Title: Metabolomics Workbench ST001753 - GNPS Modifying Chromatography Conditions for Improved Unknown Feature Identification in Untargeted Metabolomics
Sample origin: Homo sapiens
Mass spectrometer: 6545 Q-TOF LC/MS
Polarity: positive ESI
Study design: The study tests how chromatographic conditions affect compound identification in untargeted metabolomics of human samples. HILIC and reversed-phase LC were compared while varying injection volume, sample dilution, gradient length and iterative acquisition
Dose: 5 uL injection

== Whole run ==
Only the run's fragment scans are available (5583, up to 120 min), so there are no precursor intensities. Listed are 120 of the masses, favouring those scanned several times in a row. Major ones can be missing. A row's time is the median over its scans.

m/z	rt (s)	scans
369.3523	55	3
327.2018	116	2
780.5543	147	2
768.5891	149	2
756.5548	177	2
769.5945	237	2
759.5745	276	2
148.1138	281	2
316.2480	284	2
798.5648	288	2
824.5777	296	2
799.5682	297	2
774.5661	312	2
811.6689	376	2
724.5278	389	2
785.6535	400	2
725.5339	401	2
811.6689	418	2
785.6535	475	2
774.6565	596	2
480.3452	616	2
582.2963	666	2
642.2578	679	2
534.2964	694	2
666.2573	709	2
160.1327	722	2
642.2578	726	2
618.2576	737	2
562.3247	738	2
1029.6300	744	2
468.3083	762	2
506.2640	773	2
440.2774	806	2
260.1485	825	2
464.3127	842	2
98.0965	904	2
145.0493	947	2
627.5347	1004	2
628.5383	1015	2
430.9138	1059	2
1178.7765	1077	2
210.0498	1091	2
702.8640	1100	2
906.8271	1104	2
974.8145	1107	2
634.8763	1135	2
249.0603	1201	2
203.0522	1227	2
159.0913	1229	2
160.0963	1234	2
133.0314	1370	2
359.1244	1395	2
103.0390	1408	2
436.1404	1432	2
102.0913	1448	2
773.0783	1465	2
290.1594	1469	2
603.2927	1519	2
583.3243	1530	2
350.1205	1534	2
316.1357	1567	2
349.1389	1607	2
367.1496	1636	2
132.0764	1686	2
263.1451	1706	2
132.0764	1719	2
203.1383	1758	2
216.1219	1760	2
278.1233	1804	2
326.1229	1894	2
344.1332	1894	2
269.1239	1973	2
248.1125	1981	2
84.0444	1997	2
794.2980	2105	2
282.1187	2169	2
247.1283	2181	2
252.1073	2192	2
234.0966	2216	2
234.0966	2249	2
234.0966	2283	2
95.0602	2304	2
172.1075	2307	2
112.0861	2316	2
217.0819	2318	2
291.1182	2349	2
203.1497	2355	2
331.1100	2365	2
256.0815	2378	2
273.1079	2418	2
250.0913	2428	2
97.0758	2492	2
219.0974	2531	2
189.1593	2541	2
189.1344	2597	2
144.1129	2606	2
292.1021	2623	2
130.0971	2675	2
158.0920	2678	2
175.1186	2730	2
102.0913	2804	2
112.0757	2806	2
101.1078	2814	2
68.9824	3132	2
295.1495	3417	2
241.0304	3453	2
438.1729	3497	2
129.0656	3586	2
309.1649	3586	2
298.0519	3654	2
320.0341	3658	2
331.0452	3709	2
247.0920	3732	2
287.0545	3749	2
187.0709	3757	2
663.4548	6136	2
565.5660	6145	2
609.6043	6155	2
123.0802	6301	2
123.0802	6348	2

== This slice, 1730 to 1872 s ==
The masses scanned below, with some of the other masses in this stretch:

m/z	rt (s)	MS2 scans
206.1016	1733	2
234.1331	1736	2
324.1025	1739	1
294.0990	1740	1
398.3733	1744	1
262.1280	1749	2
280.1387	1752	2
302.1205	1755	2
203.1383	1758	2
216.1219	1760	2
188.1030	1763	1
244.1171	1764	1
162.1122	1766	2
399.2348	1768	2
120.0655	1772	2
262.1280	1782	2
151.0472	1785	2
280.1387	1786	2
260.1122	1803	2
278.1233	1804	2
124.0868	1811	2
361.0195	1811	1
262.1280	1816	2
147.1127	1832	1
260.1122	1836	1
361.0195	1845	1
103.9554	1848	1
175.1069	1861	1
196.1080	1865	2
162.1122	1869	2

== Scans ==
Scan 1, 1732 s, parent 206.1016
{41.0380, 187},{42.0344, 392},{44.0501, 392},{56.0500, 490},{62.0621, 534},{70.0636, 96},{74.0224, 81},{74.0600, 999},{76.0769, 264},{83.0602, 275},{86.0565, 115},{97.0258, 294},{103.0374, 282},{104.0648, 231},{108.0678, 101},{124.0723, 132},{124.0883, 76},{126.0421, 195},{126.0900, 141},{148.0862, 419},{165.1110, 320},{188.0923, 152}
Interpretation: Tentative composition C8H16NO5+.

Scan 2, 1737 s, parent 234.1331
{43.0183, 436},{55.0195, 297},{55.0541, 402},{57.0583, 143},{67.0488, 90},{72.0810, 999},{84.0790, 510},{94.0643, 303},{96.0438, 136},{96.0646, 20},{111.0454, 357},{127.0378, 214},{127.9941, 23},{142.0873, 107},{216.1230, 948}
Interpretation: The ion is C10H20NO5+.
Assigned peaks:
43.0183 C2H3O+
55.0541 C4H7+
72.0810 C4H10N+
94.0643 C6H8N+
96.0438 C5H6NO+
127.0378 C6H7O3+
216.1230 C10H18NO4+

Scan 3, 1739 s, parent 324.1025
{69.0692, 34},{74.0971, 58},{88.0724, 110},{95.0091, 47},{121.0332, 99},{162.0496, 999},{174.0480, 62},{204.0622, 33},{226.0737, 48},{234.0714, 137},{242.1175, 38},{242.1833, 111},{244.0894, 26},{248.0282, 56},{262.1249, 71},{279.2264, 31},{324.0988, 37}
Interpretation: Neutral losses: C6H10O5 to 162.0496. Fragments with one fitting formula: 74.0971 C4H12N+. No formula scored well. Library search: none.

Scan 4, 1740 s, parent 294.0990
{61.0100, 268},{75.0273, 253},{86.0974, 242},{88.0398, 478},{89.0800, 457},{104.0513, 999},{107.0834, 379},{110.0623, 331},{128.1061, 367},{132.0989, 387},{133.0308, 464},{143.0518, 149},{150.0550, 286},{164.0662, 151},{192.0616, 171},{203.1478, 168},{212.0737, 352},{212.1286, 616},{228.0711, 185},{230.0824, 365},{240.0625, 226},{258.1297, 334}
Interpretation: Tentative composition C11H20NO6S+. A better scan would help confirm this.

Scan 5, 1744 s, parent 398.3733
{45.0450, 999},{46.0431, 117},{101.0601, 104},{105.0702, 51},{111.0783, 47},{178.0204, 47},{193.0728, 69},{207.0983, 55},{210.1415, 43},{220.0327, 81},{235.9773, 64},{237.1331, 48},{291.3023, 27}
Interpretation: Fragments with one fitting formula: 105.0702 C8H9+, 101.0601 C5H9O2+. Ranked ion formulas (unconfirmed): C23H48N3O2+ 0.25. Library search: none.

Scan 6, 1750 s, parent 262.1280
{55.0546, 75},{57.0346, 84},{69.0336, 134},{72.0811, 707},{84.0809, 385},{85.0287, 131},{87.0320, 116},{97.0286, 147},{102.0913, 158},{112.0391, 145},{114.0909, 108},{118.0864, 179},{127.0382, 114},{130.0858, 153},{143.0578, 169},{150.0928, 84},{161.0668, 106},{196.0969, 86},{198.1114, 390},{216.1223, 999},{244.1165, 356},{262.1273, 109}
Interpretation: The ion is C11H20NO6+. Class: Carboxylic acids and derivatives.
Assigned peaks:
55.0546 C4H7+
69.0336 C4H5O+
72.0811 C4H10N+
84.0809 C5H10N+
85.0287 C4H5O2+
97.0286 C5H5O2+
102.0913 C5H12NO+
112.0391 C5H6NO2+
114.0909 C6H12NO+
118.0864 C5H12NO2+
127.0382 C6H7O3+
130.0858 C6H12NO2+
196.0969 C10H14NO3+
198.1114 C10H16NO3+
216.1223 C10H18NO4+
244.1165 C11H18NO5+
262.1273 C11H20NO6+ (precursor)

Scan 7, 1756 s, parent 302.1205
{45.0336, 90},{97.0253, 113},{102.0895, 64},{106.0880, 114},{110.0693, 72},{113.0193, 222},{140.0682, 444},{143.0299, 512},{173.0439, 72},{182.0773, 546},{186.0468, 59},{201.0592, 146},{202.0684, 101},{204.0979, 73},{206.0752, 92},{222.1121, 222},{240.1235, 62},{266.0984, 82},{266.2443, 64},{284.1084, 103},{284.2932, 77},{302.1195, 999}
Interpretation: C11H21NNaO7+; most likely C11H21NO7 as [M+Na]+. No structure assigned.
Possible structures for C11H21NO7 [M+Na]+ (probability):
CC(C)C(NC(C=O)C(O)C(O)C(O)CO)C(=O)O (0.12)
N-(1-deoxy-fructopyranos-1-yl)-valine betaine, CC(C)C(NCC1(O)OCC(O)C(O)C1O)C(=O)O (0.05)
not listed (0.83)
Assigned peaks:
45.0336 C2H5O+
97.0253 C3H6NaO2+
140.0682 C5H11NNaO2+
173.0439 C7H9O5+
202.0684 C6H13NNaO5+
284.1084 C11H19NNaO6+
302.1195 C11H21NNaO7+ (precursor)

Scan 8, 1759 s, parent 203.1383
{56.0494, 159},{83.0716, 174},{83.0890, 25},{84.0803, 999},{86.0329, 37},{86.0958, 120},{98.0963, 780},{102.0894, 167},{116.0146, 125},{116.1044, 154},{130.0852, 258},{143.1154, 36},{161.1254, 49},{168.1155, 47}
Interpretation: C9H19N2O3+; most likely C9H18N2O3 as [M+H]+. No structure assigned.
Possible structures for C9H18N2O3 [M+H]+ (probability):
N2-acetyl,N6-methyllysine, CNCCCCC(NC(C)=O)C(=O)O (0.37)
2-[acetyl(methyl)amino]-6-aminohexanoic acid, CC(=O)N(C)C(CCCCN)C(=O)O (0.03)
not listed (0.60)
Assigned peaks:
56.0494 C3H6N+
84.0803 C5H10N+
86.0958 C5H12N+
98.0963 C6H12N+
130.0852 C6H12NO2+

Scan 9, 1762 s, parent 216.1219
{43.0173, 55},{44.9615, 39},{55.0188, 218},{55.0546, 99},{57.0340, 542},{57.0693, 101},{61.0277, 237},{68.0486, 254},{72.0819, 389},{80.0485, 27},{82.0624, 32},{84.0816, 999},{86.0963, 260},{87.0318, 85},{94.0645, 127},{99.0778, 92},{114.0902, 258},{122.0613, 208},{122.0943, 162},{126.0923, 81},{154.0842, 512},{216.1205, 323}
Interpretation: The ion is C10H18NO4+. A better scan would help confirm this.
Assigned peaks:
43.0173 C2H3O+
55.0546 C4H7+
57.0340 C3H5O+
57.0693 C4H9+
61.0277 C2H5O2+
68.0486 C4H6N+
84.0816 C5H10N+
86.0963 C5H12N+
94.0645 C6H8N+
216.1205 C10H18NO4+ (precursor)

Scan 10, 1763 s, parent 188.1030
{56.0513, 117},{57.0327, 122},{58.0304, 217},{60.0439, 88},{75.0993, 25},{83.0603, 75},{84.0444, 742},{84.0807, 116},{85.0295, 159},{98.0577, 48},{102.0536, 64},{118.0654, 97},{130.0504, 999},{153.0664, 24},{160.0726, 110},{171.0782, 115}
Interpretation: C7H14N3O3+; most likely C7H13N3O3 as [M+H]+. No structure assigned. Class: Carboxylic acids and derivatives.
Possible structures for C7H13N3O3 [M+H]+ (probability):
CC(=N)NC(=O)CCC(N)C(=O)O (in silico) (0.16)
5-amino-2-(1-aminoethylideneamino)-5-oxopentanoic acid, CC(N)=NC(CCC(N)=O)C(=O)O (0.06)
N-acetyl-2-aminopentanediamide, CC(=O)NC(=O)C(N)CCC(N)=O (0.05)
CC(=O)NC(CCC(=N)N)C(=O)O (in silico) (0.04)
not listed (0.69)
Assigned peaks:
57.0327 C3H5O+
60.0439 C2H6NO+
83.0603 C4H7N2+
84.0444 C4H6NO+
84.0807 C5H10N+
130.0504 C5H8NO3+

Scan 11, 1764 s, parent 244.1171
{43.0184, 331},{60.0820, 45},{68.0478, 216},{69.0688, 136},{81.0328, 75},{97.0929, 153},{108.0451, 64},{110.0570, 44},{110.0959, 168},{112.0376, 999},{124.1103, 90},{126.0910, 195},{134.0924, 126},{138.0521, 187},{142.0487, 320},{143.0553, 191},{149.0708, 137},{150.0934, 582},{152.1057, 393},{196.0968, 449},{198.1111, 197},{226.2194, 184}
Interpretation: The ion is C11H18NO5+. A better scan would help confirm this.

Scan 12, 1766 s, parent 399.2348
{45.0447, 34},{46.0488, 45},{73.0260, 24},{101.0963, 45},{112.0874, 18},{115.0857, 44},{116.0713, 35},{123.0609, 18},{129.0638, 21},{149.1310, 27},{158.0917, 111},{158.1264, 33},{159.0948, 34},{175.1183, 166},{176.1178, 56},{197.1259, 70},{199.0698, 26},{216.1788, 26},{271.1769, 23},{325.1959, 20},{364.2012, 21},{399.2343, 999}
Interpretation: C17H31N6O5+; most likely C17H30N6O5 as [M+H]+. No structure assigned.
Possible structures for C17H30N6O5 [M+H]+ (probability):
CC(C)CC(NC(=O)C1CCC(=O)N1)C(=O)NC(CCCN=C(N)N)C(=O)O (0.14)
not listed (0.86)
Assigned peaks:
101.0963 C6H13O+
112.0874 C5H10N3+
115.0857 C5H11N2O+
116.0713 C5H10NO2+
158.0917 C6H12N3O2+
175.1183 C6H15N4O2+
176.1178 C10H14N3+
197.1259 C8H15N5O+•
199.0698 C6H9N5O3+•
271.1769 C12H23N4O3+
325.1959 C14H25N6O3+
399.2343 C17H31N6O5+ (precursor)

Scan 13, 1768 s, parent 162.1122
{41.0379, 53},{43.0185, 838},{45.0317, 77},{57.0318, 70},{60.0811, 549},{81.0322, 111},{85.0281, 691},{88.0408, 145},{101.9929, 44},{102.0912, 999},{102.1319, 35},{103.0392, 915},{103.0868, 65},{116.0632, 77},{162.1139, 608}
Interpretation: [M+H]+, C7H15NO3, C[N+](C)(C)CC(O)CC(=O)[O-], Carnitine [level 2] Stereochemistry is not determined. Compound class: Organic nitrogen compounds > Organonitrogen compounds.
Assigned peaks:
41.0379 C3H5+
43.0185 C2H3O+
60.0811 C3H10N+ protonated trimethylamine
85.0281 C4H5O2+ acylcarnitine marker
102.0912 C5H12NO+
103.0392 C4H7O3+
162.1139 C7H16NO3+ (precursor)

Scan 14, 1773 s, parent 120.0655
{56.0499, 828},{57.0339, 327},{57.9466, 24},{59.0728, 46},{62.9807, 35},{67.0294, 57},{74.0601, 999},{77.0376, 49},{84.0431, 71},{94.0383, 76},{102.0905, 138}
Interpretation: C4H10NO3+; most likely C4H9NO3 as [M+H]+. No structure assigned.
Possible structures for C4H9NO3 [M+H]+ (probability):
threonine, CC(O)C(N)C(=O)O (0.15)
not listed (0.85)
Assigned peaks:
56.0499 C3H6N+
57.0339 C3H5O+
74.0601 C3H8NO+

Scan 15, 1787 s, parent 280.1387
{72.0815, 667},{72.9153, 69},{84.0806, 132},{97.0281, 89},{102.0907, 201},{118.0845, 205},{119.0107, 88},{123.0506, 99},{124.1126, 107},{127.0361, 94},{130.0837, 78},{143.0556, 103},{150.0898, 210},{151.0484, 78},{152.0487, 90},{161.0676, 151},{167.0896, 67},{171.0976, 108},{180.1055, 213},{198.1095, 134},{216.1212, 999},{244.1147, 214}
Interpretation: The ion is C11H22NO7+. A better scan would help confirm this.

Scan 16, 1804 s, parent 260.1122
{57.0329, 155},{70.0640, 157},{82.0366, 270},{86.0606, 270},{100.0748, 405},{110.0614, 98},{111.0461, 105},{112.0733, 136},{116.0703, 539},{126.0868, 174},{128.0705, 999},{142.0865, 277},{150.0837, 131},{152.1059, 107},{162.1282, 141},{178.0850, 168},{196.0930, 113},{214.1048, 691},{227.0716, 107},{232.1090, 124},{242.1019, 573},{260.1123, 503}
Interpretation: C11H18NO6+; most likely C11H17NO6 as [M+H]+. No structure assigned. Class: Carboxylic acids and derivatives.
Assigned peaks:
57.0329 C3H5O+
86.0606 C4H8NO+
100.0748 C5H10NO+
116.0703 C5H10NO2+
128.0705 C6H10NO2+
142.0865 C7H12NO2+
152.1059 C9H14NO+
178.0850 C10H12NO2+
242.1019 C11H16NO5+
260.1123 C11H18NO6+ (precursor)

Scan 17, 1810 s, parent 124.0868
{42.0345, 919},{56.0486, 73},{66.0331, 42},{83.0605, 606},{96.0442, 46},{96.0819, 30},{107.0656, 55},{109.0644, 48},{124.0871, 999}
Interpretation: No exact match. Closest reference: 2,3,5-Trimethylpyrazine, Cc1cnc(C)c(C)n1 ([M+H]+ 123.0917), shifted by +0.9952 (+N -CH). Likely C6H9N3, observed as [M+H]+. The scaffold is a hypothesis.
Assigned peaks:
42.0345 C2H4N+
56.0486 C3H6N+
66.0331 C4H4N+
83.0605 C4H7N2+
124.0871 C6H10N3+ (precursor)

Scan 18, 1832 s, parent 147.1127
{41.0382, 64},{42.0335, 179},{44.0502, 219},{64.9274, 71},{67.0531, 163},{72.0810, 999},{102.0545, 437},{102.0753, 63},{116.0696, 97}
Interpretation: The ion is C6H15N2O2+. Class: Carboxylic acids and derivatives.
Assigned peaks:
41.0382 C3H5+
42.0335 C2H4N+
44.0502 C2H6N+
72.0810 C4H10N+
102.0545 C4H8NO2+
116.0696 C5H10NO2+

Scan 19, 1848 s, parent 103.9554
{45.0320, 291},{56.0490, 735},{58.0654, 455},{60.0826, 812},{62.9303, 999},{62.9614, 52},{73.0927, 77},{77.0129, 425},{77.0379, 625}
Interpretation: No formula scored well. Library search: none.

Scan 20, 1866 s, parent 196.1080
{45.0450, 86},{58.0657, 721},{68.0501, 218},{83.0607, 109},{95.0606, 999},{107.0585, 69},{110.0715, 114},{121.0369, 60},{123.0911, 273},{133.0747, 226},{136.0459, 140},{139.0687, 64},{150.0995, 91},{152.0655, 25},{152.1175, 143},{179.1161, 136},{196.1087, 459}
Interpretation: Tentative composition C9H14N3O2+.
Assigned peaks:
58.0657 C3H8N+
68.0501 C4H6N+
83.0607 C4H7N2+
95.0606 C5H7N2+
110.0715 C5H8N3+
123.0911 C7H11N2+
152.1175 C8H14N3+
196.1087 C9H14N3O2+ (precursor)

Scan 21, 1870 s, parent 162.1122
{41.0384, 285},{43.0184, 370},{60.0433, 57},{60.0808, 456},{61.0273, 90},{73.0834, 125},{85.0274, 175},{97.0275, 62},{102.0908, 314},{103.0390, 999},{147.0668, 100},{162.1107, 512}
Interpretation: [M]+ of C7H16NO3. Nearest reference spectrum Carnitine, C[N+](C)(C)CC(O)CC(=O)O; the fit is partial, so an isomer is as likely. Belongs to Organic nitrogen compounds / Organonitrogen compounds.
Assigned peaks:
43.0184 C2H3O+
60.0808 C3H10N+
85.0274 C4H5O2+
102.0908 C5H12NO+
103.0390 C4H7O3+
162.1107 C7H16NO3+ (precursor)

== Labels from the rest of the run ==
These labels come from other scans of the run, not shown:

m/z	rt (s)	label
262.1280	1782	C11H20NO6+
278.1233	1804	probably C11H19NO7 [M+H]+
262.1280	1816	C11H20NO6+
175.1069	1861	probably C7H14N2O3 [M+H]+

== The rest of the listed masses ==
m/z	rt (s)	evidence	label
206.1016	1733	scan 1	tentatively C8H16NO5+
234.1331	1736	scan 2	C10H20NO5+
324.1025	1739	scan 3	unknown
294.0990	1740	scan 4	tentatively C11H20NO6S+
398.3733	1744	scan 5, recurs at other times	unknown (perhaps background, or a peak's tail)
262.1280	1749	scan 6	C11H20NO6+
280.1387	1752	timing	probably [M+H]+ of the molecule that gives 302.1205 (C11H21NO7)
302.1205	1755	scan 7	probably C11H21NO7 [M+Na]+
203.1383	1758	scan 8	probably C9H18N2O3 [M+H]+
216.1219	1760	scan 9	probably C10H18NO4+
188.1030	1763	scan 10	probably C7H13N3O3 [M+H]+
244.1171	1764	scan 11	probably C11H18NO5+
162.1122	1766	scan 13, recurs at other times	putatively Carnitine, C7H15NO3 [M+H]+ (perhaps background, or a peak's tail)
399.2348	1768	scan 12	probably C17H30N6O5 [M+H]+
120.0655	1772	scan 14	probably C4H9NO3 [M+H]+
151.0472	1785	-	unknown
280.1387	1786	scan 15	probably C11H22NO7+
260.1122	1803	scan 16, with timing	probably [M+H-H2O]+ of the molecule that gives 278.1233 (C11H19NO7)
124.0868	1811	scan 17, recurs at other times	probably C6H9N3 [M+H]+ (perhaps background, or a peak's tail)
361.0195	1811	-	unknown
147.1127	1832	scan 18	C6H15N2O2+
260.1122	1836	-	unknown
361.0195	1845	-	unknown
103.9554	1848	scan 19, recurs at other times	unknown (perhaps background, or a peak's tail)
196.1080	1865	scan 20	tentatively C9H14N3O2+
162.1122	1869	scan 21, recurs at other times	tentatively Carnitine or an isomer, C7H16NO3 [M]+ (perhaps background, or a peak's tail)

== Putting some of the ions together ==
- At 1755 s, 2 masses probably come from one molecule, C11H21NO7: 302.1205 [M+Na]+ and 280.1387 [M+H]+.
- At 1804 s, 2 masses probably come from one molecule, C11H19NO7: 278.1233 [M+H]+ and 260.1122 [M+H-H2O]+.